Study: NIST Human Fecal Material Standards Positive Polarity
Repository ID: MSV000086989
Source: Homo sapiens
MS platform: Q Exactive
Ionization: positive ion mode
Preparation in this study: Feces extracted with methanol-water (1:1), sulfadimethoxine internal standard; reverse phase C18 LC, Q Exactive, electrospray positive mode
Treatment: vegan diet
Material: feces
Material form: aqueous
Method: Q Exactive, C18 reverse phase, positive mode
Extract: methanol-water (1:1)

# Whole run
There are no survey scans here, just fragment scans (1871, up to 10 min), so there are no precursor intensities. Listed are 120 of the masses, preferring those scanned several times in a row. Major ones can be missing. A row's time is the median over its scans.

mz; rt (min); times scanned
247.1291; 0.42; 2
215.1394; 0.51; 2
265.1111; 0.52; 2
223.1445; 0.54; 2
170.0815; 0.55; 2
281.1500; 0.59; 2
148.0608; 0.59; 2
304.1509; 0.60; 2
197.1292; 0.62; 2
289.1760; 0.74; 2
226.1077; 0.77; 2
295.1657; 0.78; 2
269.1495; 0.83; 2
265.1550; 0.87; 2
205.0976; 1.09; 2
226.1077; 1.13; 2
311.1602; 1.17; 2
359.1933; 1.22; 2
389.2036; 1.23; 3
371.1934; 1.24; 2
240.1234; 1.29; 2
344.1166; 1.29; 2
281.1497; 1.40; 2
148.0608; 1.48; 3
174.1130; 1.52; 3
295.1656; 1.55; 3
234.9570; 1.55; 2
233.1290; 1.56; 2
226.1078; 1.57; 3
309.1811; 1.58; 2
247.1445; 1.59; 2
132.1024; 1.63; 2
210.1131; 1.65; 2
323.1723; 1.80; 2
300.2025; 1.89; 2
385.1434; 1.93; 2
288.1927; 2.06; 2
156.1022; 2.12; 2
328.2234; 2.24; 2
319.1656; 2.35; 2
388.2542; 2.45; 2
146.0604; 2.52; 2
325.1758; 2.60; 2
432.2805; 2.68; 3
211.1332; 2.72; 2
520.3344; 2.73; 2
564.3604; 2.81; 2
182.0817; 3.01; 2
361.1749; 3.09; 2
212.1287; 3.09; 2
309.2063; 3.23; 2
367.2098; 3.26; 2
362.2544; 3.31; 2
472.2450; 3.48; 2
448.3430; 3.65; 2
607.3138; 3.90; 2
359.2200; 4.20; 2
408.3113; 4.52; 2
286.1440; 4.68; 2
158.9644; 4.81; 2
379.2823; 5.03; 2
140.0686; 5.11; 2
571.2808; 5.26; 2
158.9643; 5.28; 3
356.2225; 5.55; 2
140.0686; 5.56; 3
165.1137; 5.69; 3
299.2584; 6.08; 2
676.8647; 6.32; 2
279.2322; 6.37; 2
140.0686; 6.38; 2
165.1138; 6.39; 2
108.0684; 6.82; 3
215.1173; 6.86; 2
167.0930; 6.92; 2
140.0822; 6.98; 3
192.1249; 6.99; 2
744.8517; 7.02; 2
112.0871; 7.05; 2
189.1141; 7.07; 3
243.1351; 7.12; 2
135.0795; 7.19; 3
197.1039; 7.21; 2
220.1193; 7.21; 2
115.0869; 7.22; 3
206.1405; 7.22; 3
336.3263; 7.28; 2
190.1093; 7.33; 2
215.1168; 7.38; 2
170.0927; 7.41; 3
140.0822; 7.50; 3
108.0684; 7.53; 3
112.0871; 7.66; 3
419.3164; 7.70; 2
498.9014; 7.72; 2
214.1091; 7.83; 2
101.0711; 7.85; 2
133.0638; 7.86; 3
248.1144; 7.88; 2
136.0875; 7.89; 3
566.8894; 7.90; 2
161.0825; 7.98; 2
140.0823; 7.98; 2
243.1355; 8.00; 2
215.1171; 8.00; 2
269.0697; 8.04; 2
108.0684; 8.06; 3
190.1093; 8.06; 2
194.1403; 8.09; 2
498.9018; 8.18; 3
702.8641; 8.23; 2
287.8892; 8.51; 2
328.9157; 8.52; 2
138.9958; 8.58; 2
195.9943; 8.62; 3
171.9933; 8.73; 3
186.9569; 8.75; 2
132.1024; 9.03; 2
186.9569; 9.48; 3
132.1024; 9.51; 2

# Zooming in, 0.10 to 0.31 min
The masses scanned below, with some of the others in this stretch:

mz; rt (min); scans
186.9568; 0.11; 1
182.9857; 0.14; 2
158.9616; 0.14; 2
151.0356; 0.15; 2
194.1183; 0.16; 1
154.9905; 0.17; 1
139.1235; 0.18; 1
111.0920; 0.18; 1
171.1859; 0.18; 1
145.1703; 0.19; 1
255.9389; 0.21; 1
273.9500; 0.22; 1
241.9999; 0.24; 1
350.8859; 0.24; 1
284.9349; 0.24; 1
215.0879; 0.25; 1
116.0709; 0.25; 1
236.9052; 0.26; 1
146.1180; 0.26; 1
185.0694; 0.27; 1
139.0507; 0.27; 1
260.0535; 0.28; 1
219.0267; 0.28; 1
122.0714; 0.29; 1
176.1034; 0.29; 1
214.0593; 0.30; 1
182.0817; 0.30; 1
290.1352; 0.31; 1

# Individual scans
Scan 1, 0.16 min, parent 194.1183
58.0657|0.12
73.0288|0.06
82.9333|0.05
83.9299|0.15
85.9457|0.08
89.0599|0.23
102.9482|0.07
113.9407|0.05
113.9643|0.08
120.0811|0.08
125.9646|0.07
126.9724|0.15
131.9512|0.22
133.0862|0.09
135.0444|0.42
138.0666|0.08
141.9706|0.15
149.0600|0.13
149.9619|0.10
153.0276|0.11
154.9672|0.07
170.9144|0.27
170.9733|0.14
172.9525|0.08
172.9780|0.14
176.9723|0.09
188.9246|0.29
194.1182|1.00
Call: Best ion formula, uncertain: C11H16NO2+. This scan alone may not settle the call.

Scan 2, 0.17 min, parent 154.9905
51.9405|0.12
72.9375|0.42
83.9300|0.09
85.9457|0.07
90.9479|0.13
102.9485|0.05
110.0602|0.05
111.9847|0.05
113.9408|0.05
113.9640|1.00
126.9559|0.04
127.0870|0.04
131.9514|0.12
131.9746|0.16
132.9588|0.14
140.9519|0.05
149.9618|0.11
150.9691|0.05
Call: Reads as inorganic or metal-containing ion.

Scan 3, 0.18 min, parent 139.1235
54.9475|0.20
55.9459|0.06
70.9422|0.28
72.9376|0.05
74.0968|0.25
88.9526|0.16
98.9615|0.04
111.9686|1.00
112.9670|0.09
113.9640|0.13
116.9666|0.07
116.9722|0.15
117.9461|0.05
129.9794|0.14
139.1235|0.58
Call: Best ion formula, uncertain: C8H15N2+. This spectrum alone may not be enough to confirm it. Some main peaks are unassigned, so the spectrum may be mixed.

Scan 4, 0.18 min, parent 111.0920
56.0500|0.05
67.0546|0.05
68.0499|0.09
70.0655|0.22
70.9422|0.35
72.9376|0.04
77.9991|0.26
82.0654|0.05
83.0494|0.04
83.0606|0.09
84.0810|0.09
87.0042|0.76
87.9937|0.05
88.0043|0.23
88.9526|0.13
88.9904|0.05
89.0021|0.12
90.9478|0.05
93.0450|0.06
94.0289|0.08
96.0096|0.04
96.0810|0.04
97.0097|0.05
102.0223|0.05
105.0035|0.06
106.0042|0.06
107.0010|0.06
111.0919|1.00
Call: Best ion formula, uncertain: C6H11N2+. This spectrum alone may not be enough to confirm it. Some main peaks are unassigned, so the spectrum may be mixed.

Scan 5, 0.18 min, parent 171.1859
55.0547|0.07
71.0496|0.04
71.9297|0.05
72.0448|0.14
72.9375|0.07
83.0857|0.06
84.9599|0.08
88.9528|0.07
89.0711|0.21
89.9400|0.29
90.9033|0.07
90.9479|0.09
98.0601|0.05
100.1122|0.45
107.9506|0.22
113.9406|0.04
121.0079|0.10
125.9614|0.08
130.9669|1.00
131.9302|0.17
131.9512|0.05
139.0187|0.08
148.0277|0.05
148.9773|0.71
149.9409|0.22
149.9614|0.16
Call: Best ion formula, uncertain: C10H23N2+. This scan alone may not settle the call. Some main peaks are unassigned, so the spectrum may be mixed.

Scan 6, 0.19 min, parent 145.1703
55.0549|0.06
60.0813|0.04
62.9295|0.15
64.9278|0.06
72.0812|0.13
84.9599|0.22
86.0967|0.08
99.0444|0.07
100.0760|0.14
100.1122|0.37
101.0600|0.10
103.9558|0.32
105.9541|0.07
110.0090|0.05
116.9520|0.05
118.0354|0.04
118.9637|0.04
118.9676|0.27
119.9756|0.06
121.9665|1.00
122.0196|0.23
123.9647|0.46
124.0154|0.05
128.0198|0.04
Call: Ion C8H21N2+, likely [M+H]+ of C8H20N2; structure open. Some main peaks are unassigned, so the spectrum may be mixed.

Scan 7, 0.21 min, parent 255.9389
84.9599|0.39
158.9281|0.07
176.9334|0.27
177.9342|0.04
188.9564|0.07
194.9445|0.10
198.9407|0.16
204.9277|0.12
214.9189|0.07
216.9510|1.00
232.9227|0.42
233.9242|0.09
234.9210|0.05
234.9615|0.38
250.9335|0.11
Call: Reads as inorganic or metal-containing ion.

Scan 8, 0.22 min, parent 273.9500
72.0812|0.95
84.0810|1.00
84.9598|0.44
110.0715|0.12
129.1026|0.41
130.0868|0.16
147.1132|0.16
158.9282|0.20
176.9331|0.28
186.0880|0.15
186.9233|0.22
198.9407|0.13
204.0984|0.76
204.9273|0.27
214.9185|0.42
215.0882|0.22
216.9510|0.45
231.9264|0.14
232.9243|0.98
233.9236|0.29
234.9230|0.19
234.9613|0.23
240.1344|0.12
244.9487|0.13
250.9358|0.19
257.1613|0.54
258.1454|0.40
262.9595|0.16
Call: Reads as inorganic or metal-containing ion. This scan alone may not settle the call.

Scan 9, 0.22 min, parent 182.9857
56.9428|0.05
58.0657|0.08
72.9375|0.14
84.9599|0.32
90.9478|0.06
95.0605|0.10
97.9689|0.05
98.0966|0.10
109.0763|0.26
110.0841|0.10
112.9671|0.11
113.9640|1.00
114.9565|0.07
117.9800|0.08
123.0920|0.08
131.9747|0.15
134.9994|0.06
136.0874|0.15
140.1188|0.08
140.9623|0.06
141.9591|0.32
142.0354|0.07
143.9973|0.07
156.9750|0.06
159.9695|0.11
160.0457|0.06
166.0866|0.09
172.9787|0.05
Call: Reads as inorganic or metal-containing ion. This scan alone may not settle the call.

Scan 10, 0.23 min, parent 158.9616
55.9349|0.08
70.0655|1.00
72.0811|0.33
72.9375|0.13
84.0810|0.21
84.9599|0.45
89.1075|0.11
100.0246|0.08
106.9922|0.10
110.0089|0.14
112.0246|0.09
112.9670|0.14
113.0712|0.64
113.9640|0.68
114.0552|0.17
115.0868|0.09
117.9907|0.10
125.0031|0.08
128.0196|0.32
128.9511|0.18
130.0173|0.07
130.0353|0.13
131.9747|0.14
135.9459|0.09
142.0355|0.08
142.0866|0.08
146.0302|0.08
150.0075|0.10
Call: Reads as salt cluster ion. This scan alone may not settle the call.

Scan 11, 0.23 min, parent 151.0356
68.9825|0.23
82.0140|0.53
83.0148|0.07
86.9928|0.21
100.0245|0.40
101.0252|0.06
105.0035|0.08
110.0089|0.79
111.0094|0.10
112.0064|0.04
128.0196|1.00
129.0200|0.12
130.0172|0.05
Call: Likely magnesium adduct ion: MgC5H7N2O2+.

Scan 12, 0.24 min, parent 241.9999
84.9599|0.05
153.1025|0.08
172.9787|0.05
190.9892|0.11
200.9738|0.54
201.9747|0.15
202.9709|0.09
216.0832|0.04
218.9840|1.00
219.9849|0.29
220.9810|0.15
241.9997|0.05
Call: Reads as inorganic or metal-containing ion.

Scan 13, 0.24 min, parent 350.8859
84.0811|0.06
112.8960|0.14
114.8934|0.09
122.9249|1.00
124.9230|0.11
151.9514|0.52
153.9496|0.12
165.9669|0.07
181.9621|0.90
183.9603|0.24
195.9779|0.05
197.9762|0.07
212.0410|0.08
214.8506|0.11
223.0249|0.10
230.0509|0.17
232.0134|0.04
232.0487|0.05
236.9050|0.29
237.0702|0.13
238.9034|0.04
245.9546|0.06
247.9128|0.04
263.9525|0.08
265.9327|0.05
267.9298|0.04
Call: Reads as inorganic or metal-containing ion.

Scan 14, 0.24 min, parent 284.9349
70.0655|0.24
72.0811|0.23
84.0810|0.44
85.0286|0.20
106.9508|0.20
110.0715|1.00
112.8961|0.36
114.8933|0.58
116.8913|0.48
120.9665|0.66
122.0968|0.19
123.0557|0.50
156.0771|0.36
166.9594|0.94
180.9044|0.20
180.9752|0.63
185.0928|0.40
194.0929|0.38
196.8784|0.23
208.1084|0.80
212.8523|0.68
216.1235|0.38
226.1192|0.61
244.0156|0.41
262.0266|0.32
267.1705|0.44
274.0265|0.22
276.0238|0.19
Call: Small ions: 84.0810 C5H10N+, 72.0811 C4H10N+, 70.0655 C4H8N+. Often a marker: 84.0810 (lysine or pipecolate immonium), 70.0655 (proline immonium); isomers are possible. Formula: undetermined. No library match.

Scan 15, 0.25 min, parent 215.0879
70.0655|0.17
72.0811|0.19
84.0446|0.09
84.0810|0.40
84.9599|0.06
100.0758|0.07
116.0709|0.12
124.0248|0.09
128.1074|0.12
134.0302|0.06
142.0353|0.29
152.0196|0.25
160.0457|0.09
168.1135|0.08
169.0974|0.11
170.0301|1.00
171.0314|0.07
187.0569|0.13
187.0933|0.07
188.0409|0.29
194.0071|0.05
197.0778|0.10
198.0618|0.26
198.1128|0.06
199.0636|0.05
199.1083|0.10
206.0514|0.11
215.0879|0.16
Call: Neutral losses: NH3 to 198.0618, C2H4 to 187.0569, C2H7N to 170.0301. Formula: undetermined. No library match.

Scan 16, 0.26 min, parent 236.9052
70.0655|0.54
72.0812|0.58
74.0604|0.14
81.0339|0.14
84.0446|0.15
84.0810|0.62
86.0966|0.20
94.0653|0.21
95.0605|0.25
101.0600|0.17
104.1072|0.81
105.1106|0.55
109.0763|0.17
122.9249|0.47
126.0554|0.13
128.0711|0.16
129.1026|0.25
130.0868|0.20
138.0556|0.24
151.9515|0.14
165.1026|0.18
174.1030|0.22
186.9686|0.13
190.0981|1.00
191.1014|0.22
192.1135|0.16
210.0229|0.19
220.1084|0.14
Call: Formula: undetermined. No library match.

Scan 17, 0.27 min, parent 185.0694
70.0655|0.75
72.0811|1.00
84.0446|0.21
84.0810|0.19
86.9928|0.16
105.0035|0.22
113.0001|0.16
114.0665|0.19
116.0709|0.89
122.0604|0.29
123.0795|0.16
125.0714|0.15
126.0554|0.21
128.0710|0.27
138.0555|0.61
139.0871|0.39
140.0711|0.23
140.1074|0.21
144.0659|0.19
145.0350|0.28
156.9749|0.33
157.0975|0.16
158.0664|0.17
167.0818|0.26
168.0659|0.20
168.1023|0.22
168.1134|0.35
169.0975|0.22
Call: Small ions: 168.0659 C8H10NO3+, 144.0659 C6H10NO3+, 140.0711 C7H10NO2+, 138.0555 C7H8NO2+, 128.0710 C6H10NO2+, 126.0554 C6H8NO2+, 122.0604 C7H8NO+, 116.0709 C5H10NO2+, 84.0446 C4H6NO+, 72.0811 C4H10N+, 70.0655 C4H8N+. Often a marker: 84.0446 (glutamate or glutamine fragment), 70.0655 (proline immonium); isomers are possible. Formula: undetermined. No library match.

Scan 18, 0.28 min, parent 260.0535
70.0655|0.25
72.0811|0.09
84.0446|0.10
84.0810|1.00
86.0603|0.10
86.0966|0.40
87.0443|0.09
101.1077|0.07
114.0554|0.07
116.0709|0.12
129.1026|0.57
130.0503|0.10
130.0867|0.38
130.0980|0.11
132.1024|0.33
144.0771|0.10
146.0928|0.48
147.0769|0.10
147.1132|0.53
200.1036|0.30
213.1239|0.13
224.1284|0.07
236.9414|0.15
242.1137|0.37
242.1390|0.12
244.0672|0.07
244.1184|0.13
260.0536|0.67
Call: Best ion formula, uncertain: C6H15NO8P+. This spectrum alone may not be enough to confirm it.

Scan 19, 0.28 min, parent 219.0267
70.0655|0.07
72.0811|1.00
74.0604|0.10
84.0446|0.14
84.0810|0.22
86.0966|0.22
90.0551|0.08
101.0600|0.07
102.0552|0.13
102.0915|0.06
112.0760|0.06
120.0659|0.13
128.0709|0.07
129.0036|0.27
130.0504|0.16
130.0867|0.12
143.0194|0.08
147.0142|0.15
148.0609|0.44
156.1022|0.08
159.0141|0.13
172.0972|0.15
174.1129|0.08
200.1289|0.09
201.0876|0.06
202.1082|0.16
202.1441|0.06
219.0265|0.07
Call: Small ions: 130.0504 C5H8NO3+, 102.0552 C4H8NO2+, 90.0551 C3H8NO2+, 84.0446 C4H6NO+, 74.0604 C3H8NO+, 70.0655 C4H8N+. Formula: undetermined. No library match.

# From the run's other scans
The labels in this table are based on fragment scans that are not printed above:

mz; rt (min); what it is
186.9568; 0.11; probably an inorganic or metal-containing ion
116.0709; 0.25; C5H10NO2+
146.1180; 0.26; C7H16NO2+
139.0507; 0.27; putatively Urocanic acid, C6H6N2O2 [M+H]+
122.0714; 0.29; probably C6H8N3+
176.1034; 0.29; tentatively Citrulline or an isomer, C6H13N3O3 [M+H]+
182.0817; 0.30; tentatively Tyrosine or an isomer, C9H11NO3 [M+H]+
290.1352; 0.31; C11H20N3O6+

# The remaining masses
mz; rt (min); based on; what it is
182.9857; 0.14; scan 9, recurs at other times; probably an inorganic or metal-containing ion (perhaps background, or a peak's tail)
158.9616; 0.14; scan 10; probably a salt cluster ion
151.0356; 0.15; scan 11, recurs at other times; probably a magnesium adduct ion (perhaps background, or a peak's tail)
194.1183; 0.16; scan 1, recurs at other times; tentatively C11H16NO2+ (perhaps background, or a peak's tail)
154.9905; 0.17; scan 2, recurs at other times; probably an inorganic or metal-containing ion (perhaps background, or a peak's tail)
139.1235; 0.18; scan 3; tentatively C8H15N2+ (the spectrum may be mixed)
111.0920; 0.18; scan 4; tentatively C6H11N2+ (the spectrum may be mixed)
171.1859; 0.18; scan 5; tentatively C10H23N2+ (the spectrum may be mixed)
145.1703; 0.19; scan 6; probably C8H20N2 [M+H]+ (the spectrum may be mixed)
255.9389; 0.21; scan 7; probably an inorganic or metal-containing ion
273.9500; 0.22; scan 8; probably an inorganic or metal-containing ion
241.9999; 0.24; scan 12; probably an inorganic or metal-containing ion
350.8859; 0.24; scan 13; probably an inorganic or metal-containing ion
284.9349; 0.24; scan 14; no label
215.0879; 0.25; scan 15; no label
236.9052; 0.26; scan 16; no label
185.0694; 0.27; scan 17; no label
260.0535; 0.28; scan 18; tentatively C6H15NO8P+
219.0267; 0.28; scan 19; no label
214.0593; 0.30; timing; probably [M+K]+ of the molecule that gives 176.1034 (tentatively Citrulline or an isomer)

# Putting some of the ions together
- At 0.29 min, 2 masses probably come from one molecule, tentatively Citrulline or an isomer (C6H13N3O3): 176.1034 [M+H]+ and 214.0593 [M+K]+.